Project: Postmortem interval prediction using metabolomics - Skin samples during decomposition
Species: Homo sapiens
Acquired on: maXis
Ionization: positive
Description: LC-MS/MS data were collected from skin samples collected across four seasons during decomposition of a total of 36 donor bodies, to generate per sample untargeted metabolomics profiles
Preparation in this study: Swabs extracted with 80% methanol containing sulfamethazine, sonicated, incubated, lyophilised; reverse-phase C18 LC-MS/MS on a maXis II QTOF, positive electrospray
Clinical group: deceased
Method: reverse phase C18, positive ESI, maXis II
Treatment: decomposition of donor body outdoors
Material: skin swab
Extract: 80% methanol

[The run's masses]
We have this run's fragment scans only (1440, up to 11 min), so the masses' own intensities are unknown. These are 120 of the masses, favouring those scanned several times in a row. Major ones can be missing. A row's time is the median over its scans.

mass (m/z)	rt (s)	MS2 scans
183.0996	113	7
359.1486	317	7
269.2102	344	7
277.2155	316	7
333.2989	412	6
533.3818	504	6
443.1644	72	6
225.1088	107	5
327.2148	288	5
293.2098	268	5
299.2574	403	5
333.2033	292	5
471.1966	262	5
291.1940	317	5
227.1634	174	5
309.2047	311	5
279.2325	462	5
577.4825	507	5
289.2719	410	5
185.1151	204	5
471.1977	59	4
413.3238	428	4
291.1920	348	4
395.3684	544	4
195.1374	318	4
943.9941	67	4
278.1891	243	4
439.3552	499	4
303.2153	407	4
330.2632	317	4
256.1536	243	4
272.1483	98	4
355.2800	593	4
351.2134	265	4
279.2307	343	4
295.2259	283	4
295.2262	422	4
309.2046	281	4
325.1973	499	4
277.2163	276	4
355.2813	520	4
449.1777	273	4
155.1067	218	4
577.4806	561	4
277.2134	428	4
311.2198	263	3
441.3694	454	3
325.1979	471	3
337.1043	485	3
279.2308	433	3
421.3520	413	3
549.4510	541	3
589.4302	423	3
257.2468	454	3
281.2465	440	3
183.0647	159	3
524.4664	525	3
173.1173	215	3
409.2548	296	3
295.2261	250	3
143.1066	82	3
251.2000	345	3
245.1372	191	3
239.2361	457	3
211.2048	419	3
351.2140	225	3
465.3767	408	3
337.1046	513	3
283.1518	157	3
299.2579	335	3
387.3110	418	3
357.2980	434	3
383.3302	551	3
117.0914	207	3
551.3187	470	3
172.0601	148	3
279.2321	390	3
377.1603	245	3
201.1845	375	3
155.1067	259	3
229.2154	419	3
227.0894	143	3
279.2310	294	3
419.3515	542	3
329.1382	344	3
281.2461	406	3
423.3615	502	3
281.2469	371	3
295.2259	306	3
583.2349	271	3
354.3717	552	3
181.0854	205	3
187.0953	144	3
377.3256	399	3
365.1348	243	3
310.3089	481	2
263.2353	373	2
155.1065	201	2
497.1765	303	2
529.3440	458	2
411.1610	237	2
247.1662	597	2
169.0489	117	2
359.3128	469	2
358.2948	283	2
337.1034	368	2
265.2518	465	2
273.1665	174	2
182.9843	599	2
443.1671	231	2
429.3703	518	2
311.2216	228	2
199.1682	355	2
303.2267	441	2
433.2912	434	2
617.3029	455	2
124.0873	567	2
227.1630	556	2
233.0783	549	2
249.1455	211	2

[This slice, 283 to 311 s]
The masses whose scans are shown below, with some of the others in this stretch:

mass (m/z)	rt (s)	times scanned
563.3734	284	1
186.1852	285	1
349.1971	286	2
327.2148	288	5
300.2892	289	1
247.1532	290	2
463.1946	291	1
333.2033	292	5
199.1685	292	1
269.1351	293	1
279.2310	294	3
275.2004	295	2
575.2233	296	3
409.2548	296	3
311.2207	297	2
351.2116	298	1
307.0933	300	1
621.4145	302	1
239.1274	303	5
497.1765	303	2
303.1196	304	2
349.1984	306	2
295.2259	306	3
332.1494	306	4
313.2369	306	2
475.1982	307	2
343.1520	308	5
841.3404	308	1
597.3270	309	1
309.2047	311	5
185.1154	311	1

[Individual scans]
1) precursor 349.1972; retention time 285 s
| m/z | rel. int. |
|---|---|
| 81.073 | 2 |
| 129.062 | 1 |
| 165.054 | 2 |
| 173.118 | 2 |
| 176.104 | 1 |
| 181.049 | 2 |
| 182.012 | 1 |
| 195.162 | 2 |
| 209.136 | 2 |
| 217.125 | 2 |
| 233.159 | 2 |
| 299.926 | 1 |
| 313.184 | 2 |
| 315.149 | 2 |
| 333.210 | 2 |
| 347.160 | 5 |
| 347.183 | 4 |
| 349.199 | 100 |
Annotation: Ion formula C18H30NaO5+; adduct and structure open. Another ion of the same compound would help confirm this.

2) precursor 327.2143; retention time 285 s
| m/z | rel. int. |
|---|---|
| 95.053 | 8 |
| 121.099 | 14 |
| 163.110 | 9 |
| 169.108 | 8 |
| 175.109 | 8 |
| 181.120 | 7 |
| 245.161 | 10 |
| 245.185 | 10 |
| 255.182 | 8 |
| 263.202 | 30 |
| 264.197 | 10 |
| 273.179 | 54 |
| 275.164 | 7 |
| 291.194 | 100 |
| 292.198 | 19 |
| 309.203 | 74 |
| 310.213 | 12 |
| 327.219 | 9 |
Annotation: Ion C18H31O5+, likely [M+H]+ of C18H30O5; structure open. (p = 0.85).
Peaks:
- 327.219 C18H31O5+ (precursor)
- 309.203 C18H29O4+
- 291.194 C18H27O3+
- 275.164 C17H23O3+
- 263.202 C17H27O2+
- 163.110 C11H15O+

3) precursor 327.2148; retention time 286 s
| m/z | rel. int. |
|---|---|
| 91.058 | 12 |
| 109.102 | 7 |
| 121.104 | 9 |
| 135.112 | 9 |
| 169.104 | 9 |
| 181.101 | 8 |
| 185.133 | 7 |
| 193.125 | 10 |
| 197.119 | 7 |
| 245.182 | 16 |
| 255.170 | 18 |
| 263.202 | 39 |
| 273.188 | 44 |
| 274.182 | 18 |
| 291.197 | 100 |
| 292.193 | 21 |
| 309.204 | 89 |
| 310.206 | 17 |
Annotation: Ion C18H31O5+, likely [M+H]+ of C18H30O5; structure open. (p = 0.83).
Peaks:
- 309.204 C18H29O4+
- 291.197 C18H27O3+
- 263.202 C17H27O2+
- 197.119 C11H17O3+
- 109.102 C8H13+

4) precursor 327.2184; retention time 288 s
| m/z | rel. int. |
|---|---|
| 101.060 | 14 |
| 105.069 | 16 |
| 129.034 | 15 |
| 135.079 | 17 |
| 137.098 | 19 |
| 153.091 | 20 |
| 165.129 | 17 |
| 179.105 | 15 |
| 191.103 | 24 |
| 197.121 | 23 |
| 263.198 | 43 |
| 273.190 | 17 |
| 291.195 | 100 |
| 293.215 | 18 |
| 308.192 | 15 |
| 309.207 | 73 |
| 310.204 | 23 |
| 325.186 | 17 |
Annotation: Tentative composition C18H31O5+. This scan alone may not settle the call.

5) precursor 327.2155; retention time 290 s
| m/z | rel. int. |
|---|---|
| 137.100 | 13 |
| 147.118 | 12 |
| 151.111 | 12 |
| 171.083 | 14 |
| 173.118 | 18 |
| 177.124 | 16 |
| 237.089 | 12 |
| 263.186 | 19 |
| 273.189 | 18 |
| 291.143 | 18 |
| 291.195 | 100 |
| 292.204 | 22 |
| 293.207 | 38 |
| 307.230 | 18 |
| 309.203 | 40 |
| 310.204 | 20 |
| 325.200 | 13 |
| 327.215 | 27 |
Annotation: Tentative composition C18H31O5+. (p = 0.58).
Peaks:
- 327.215 C18H31O5+ (precursor)
- 309.203 C18H29O4+
- 291.195 C18H27O3+
- 263.186 C13H27O5+
- 173.118 C9H17O3+
- 151.111 C10H15O+
- 147.118 C11H15+

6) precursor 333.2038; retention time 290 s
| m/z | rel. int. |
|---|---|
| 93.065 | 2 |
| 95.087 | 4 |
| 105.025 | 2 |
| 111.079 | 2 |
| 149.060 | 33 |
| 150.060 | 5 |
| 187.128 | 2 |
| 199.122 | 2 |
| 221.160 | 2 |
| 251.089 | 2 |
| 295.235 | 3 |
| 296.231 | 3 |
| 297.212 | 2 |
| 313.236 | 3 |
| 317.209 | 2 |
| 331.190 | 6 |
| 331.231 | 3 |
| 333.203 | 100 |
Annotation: Tentative composition C20H29O4+. This scan alone may not settle the call. (p = 0.77).
Peaks:
- 333.203 C20H29O4+ (precursor)
- 149.060 C9H9O2+
- 111.079 C7H11O+
- 95.087 C7H11+

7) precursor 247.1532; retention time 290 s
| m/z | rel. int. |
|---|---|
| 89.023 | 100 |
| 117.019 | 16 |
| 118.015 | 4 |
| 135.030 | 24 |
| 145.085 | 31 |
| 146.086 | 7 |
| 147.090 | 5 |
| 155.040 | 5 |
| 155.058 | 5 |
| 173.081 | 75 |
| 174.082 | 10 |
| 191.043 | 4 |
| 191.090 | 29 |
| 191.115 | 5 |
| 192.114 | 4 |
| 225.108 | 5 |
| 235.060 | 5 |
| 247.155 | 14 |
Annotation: [M+H]+ of C12H22O5, probably dibutyl (s)-malate, CCCCOC(=O)CC(O)C(=O)OCCCC. (p = 0.72).
Peaks:
- 247.155 C12H23O5+ (precursor)
- 191.090 C8H15O5+
- 173.081 C8H13O4+
- 145.085 C7H13O3+
- 135.030 C4H7O5+
- 117.019 C4H5O4+
- 89.023 C3H5O3+
Possible structures for C12H22O5 [M+H]+ (probability):
- dibutyl (s)-malate, CCCCOC(=O)CC(O)C(=O)OCCCC: 72%
- none of these: 28%

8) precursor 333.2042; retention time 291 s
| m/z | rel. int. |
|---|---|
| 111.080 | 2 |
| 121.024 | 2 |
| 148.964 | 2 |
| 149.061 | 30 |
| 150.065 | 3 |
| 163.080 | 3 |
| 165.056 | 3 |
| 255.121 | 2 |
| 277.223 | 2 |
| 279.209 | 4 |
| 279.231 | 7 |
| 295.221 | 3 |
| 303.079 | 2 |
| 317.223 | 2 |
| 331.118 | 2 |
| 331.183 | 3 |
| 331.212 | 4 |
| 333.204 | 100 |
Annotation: Tentative composition C20H29O4+. This scan alone may not settle the call. (p = 0.79).
Peaks:
- 333.204 C20H29O4+ (precursor)
- 165.056 C9H9O3+
- 149.061 C9H9O2+
- 111.080 C7H11O+

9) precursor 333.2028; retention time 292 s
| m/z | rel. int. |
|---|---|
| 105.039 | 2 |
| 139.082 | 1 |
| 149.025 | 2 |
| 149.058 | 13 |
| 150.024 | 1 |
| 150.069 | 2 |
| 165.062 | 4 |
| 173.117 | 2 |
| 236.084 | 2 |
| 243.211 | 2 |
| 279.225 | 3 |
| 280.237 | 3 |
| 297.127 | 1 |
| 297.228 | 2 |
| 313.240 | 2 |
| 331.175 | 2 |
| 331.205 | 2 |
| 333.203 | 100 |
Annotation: Tentative composition C20H29O4+. This scan alone may not settle the call.

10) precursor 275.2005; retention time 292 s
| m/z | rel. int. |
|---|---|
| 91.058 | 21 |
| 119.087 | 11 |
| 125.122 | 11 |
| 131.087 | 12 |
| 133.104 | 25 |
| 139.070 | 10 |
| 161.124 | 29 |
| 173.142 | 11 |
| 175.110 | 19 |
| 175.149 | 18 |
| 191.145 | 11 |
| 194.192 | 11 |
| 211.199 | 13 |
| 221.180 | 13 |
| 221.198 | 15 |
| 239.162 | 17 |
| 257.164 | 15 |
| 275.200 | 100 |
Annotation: Tentative composition C18H27O2+. This scan alone may not settle the call.

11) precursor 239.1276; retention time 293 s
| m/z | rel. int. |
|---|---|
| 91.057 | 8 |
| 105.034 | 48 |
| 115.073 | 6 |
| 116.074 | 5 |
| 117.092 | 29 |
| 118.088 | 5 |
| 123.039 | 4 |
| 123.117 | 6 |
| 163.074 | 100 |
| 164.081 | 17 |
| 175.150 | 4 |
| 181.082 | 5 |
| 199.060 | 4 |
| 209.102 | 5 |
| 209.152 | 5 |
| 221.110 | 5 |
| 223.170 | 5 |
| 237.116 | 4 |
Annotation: Ion C13H19O4+, likely [M+H]+ of C13H18O4; structure open. This scan alone may not settle the call. (p = 0.93).
Peaks:
- 163.074 C10H11O2+
- 123.117 C9H15+
- 117.092 C6H13O2+
- 105.034 C7H5O+
Possible structures for C13H18O4 [M+H]+ (probability):
- 1-(2-hydroxypropoxy)propan-2-yl benzoate, CC(O)COCC(C)OC(=O)c1ccccc1: 17%
- 1-(1-hydroxypropan-2-yloxy)propan-2-yl benzoate, CC(CO)OCC(C)OC(=O)c1ccccc1: 8%
- 2-(2-hydroxypropoxy)propyl benzoate, CC(O)COC(C)COC(=O)c1ccccc1: 8%
- 3-(3-hydroxypropoxy)propyl benzoate, O=C(OCCCOCCCO)c1ccccc1: 5%
- 2-(1-hydroxypropan-2-yloxy)propyl benzoate, CC(CO)OC(C)COC(=O)c1ccccc1: 4%
- none of these: 58%

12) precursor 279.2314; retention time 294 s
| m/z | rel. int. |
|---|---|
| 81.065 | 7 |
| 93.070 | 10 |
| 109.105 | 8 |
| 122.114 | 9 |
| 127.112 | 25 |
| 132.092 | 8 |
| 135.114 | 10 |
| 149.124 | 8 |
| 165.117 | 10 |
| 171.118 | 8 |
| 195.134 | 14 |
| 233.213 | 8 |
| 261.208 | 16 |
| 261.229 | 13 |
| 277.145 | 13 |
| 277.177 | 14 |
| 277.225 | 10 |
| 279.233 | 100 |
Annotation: Tentative composition C18H31O2+.

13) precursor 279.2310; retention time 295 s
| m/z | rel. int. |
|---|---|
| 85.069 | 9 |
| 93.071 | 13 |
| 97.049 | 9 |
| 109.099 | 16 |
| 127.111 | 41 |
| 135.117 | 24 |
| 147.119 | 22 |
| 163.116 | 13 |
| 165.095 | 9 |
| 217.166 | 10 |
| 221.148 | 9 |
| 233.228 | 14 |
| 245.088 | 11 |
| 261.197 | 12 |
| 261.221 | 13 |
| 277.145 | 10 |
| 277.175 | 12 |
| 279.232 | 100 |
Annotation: Ion formula C18H31O2+; adduct and structure open.

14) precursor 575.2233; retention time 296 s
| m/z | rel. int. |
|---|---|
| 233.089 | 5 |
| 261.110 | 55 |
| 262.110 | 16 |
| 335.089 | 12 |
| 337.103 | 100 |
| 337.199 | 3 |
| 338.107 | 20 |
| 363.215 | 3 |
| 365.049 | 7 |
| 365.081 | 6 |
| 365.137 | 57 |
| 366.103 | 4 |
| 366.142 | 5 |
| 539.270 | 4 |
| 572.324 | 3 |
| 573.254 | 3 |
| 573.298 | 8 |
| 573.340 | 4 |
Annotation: Ion C31H36NaO9+, likely [M+Na]+ of C31H36O9; structure open. (p = 0.75).
Peaks:
- 365.081 C15H18NaO9+
- 337.103 C18H18NaO5+

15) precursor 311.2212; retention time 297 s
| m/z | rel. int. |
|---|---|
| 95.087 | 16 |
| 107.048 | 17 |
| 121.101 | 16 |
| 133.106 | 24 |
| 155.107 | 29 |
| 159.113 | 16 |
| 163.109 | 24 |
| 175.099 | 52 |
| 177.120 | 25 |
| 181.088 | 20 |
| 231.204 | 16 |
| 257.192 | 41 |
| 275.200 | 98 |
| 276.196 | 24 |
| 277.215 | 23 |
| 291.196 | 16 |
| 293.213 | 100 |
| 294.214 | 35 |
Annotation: Losses from the precursor: H2O to 293.213, 2 H2O to 275.200, 3 H2O to 257.192. Formula: undetermined. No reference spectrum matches.

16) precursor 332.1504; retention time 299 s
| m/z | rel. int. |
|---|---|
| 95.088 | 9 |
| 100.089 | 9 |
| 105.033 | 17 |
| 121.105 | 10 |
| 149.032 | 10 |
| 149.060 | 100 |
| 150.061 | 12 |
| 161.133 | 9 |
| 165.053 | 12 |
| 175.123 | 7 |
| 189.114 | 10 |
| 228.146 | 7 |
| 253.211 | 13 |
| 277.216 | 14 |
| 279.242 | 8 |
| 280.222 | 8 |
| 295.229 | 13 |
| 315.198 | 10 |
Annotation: Tentative composition C18H22NO5+. This scan alone may not settle the call. (p = 0.89).
Peaks:
- 189.114 C9H17O4+
- 161.133 C12H17+
- 149.060 C9H9O2+
- 105.033 C7H5O+

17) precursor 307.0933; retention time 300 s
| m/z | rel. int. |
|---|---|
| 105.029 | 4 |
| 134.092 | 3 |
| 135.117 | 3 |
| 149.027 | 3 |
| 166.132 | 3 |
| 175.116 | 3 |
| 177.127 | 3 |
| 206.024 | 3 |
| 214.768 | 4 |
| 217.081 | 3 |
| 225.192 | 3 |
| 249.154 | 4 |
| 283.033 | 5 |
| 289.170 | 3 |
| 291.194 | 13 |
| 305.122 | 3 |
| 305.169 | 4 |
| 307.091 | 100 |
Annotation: Tentative composition C17H16NaO4+. Another ion of the same compound would help confirm this.

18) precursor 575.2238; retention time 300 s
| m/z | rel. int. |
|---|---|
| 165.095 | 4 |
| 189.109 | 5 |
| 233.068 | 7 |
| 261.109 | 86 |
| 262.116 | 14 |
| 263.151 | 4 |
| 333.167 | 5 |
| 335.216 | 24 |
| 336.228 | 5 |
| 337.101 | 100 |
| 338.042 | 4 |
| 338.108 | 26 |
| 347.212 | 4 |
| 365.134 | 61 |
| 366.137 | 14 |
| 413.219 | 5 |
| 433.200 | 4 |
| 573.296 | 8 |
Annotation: Ion C31H36NaO9+, likely [M+Na]+ of C31H36O9; structure open. Some main peaks are unassigned, so the spectrum may be mixed.

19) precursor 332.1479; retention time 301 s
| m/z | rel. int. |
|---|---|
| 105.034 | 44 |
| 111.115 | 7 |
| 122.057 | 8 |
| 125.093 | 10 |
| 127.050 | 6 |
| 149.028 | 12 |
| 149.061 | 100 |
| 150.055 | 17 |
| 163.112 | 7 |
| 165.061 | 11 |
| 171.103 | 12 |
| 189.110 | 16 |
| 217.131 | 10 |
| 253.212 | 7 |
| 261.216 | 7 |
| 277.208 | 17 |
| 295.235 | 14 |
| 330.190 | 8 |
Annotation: Tentative composition C18H22NO5+. (p = 0.68).
Peaks:
- 171.103 C9H15O3+
- 163.112 C11H15O+
- 150.055 C8H8NO2+
- 149.061 C9H9O2+
- 105.034 C7H5O+

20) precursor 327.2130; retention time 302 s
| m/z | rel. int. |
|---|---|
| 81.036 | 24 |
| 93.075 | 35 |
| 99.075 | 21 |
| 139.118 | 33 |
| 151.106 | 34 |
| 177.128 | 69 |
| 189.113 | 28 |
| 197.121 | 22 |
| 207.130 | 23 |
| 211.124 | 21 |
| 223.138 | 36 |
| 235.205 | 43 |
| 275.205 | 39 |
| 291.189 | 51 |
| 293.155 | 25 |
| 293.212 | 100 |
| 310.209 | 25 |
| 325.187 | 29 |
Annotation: Ion formula C18H31O5+; adduct and structure open. This scan alone may not settle the call. Some main peaks are unassigned, so the spectrum may be mixed.

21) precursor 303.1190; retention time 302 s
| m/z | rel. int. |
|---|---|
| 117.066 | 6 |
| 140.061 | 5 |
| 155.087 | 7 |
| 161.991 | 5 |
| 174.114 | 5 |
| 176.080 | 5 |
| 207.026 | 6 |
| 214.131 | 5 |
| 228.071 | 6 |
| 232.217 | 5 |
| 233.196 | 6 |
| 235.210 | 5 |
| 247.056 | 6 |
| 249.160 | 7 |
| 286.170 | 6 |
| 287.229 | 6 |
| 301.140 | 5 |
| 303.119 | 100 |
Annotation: Tentative composition C15H20NaO5+.

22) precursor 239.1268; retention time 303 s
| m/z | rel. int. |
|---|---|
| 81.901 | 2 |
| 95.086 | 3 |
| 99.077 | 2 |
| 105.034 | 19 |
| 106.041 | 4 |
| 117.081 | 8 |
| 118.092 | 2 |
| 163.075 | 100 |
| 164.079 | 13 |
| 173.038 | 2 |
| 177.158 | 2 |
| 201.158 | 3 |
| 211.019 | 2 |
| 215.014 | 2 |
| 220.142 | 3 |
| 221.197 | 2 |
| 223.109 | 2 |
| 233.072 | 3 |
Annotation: Ion C13H19O4+, likely [M+H]+ of C13H18O4; structure open. (p = 0.93). Likely class: Benzene and substituted derivatives. This scan alone may not settle the call.
Peaks:
- 163.075 C10H11O2+
- 105.034 C7H5O+

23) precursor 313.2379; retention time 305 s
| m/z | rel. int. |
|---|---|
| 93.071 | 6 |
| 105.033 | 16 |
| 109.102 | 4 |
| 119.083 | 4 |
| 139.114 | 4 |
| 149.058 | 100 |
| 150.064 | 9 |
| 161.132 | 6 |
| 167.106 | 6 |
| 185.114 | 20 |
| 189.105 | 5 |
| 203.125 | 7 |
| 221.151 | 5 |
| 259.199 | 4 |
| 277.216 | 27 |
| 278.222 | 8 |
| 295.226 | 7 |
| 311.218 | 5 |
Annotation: Tentative composition C18H33O4+. (p = 0.69).
Peaks:
- 295.226 C18H31O3+
- 277.216 C18H29O2+
- 167.106 C10H15O2+
- 161.132 C12H17+
- 149.058 C9H9O2+
- 139.114 C9H15O+
- 109.102 C8H13+
- 105.033 C7H5O+
- 93.071 C7H9+

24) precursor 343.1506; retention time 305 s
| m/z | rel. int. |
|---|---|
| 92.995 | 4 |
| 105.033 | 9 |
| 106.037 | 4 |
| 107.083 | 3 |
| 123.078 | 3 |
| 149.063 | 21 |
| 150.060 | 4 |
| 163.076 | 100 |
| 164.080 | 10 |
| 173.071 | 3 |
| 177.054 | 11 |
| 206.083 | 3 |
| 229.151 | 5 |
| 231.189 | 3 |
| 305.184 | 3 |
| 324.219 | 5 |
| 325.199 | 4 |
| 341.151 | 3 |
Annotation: [M+H]+ of C20H22O5, probably Di(propylene glycol) dibenzoate, CC(COCC(C)OC(=O)c1ccccc1)OC(=O)c1ccccc1. (p = 0.79).
Peaks:
- 177.054 C10H9O3+
- 163.076 C10H11O2+
- 105.033 C7H5O+ benzoyl
Possible structures for C20H22O5 [M+H]+ (probability):
- Di(propylene glycol) dibenzoate, CC(COCC(C)OC(=O)c1ccccc1)OC(=O)c1ccccc1: 79%
- none of these: 21%

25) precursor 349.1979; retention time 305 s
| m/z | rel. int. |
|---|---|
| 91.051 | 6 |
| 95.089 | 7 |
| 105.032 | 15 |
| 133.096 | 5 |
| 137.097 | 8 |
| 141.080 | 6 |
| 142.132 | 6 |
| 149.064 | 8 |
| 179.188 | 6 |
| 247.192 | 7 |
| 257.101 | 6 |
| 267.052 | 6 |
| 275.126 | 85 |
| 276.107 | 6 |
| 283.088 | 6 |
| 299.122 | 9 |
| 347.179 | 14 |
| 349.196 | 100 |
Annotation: Small ions: 142.132 C7H16N3+. Formula candidates: C15H29N2O7+ 0.11. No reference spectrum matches.

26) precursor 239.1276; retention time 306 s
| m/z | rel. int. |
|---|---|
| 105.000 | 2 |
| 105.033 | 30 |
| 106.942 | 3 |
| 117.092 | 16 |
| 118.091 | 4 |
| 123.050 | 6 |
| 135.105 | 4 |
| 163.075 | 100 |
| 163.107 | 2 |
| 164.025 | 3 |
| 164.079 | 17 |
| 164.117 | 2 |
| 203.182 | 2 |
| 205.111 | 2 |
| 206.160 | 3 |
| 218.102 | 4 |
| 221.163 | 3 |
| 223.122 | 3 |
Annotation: Ion C13H19O4+, likely [M+H]+ of C13H18O4; structure open. This scan alone may not settle the call. (p = 0.93).
Peaks:
- 163.075 C10H11O2+
- 117.092 C6H13O2+
- 105.033 C7H5O+
Possible structures for C13H18O4 [M+H]+ (probability):
- 1-(2-hydroxypropoxy)propan-2-yl benzoate, CC(O)COCC(C)OC(=O)c1ccccc1: 17%
- 1-(1-hydroxypropan-2-yloxy)propan-2-yl benzoate, CC(CO)OCC(C)OC(=O)c1ccccc1: 8%
- 2-(2-hydroxypropoxy)propyl benzoate, CC(O)COC(C)COC(=O)c1ccccc1: 8%
- 3-(3-hydroxypropoxy)propyl benzoate, O=C(OCCCOCCCO)c1ccccc1: 5%
- 2-(1-hydroxypropan-2-yloxy)propyl benzoate, CC(CO)OC(C)COC(=O)c1ccccc1: 4%
- none of these: 58%

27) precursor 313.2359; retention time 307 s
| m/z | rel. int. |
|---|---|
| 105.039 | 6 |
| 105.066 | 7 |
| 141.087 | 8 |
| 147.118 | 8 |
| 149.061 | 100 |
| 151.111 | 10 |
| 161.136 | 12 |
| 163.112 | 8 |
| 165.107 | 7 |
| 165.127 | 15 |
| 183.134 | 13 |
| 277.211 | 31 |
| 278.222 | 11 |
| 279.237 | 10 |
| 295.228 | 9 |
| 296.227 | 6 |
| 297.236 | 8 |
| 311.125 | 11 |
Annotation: Tentative composition C18H33O4+. (p = 0.87).
Peaks:
- 295.228 C18H31O3+
- 165.127 C11H17O+
- 163.112 C11H15O+
- 151.111 C10H15O+
- 149.061 C9H9O2+
- 147.118 C11H15+

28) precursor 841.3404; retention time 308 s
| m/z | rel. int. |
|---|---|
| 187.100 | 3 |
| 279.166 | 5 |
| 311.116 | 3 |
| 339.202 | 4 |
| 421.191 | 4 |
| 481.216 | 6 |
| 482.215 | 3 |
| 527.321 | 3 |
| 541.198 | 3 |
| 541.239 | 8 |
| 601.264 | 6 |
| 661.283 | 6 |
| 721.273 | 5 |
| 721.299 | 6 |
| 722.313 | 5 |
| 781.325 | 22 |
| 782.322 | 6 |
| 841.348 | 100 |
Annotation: Losses from the precursor: C2H4O2 to 781.325, C6H12O6 to 661.283. Formula: undetermined. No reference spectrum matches.

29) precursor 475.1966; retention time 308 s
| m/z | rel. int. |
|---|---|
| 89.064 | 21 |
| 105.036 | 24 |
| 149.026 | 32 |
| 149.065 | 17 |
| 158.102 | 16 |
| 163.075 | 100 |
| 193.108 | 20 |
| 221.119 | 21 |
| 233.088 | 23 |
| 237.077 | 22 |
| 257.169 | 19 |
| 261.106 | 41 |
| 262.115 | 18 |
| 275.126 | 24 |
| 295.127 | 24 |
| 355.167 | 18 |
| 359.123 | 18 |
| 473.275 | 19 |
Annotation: Tentative composition C25H31O9+. Another ion of the same compound would help confirm this. Some main peaks are unassigned, so the spectrum may be mixed.

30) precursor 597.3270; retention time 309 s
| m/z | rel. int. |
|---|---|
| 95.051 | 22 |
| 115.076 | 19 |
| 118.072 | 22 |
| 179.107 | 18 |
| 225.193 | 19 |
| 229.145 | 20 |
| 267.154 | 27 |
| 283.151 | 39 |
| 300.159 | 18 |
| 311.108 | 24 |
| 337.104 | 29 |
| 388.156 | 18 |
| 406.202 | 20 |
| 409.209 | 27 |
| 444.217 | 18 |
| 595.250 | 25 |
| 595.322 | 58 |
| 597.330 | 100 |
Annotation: Tentative composition C29H50NaO11+. Another ion of the same compound would help confirm this.

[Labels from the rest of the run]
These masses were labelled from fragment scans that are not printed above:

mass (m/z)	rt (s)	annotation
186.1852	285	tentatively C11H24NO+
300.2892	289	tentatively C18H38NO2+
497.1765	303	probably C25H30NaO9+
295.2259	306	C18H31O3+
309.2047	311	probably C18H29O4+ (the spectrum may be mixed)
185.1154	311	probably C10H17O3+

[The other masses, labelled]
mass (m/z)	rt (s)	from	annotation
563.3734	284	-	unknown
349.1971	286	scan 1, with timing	probably [M+Na]+ of the molecule that gives 327.2148 (C18H30O5)
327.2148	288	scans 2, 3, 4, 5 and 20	probably C18H30O5 [M+H]+
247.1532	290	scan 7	likely dibutyl (s)-malate, C12H22O5 [M+H]+, usually a lab contaminant
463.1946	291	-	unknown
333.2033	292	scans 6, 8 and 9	tentatively C20H29O4+
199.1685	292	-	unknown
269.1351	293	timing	probably [M+Na]+ of the molecule that gives 247.1532 (likely dibutyl (s)-malate), usually a lab contaminant
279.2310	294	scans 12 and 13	tentatively C18H31O2+
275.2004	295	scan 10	tentatively C18H27O2+
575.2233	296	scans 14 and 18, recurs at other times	probably C31H36O9 [M+Na]+ (perhaps background, or a peak's tail)
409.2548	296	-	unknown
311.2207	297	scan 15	unknown
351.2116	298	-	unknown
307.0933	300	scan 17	tentatively C17H16NaO4+
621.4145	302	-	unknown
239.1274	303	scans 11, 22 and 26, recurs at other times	probably C13H18O4 [M+H]+ (perhaps background, or a peak's tail)
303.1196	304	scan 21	tentatively C15H20NaO5+
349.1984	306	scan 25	unknown
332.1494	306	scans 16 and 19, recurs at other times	tentatively C18H22NO5+ (perhaps background, or a peak's tail)
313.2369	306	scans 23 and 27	tentatively C18H33O4+
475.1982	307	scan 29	tentatively C25H31O9+ (the spectrum may be mixed)
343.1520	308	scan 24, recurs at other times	likely Di(propylene glycol) dibenzoate, C20H22O5 [M+H]+, usually a lab contaminant (perhaps background, or a peak's tail)
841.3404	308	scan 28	unknown
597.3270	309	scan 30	tentatively C29H50NaO11+

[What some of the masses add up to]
- At 288 s, 2 masses probably come from one molecule, C18H30O5: 327.2148 [M+H]+ and 349.1971 [M+Na]+.
- At 290 s, 2 masses probably come from one molecule, likely dibutyl (s)-malate (C12H22O5), usually a lab contaminant: 247.1532 [M+H]+ and 269.1351 [M+Na]+.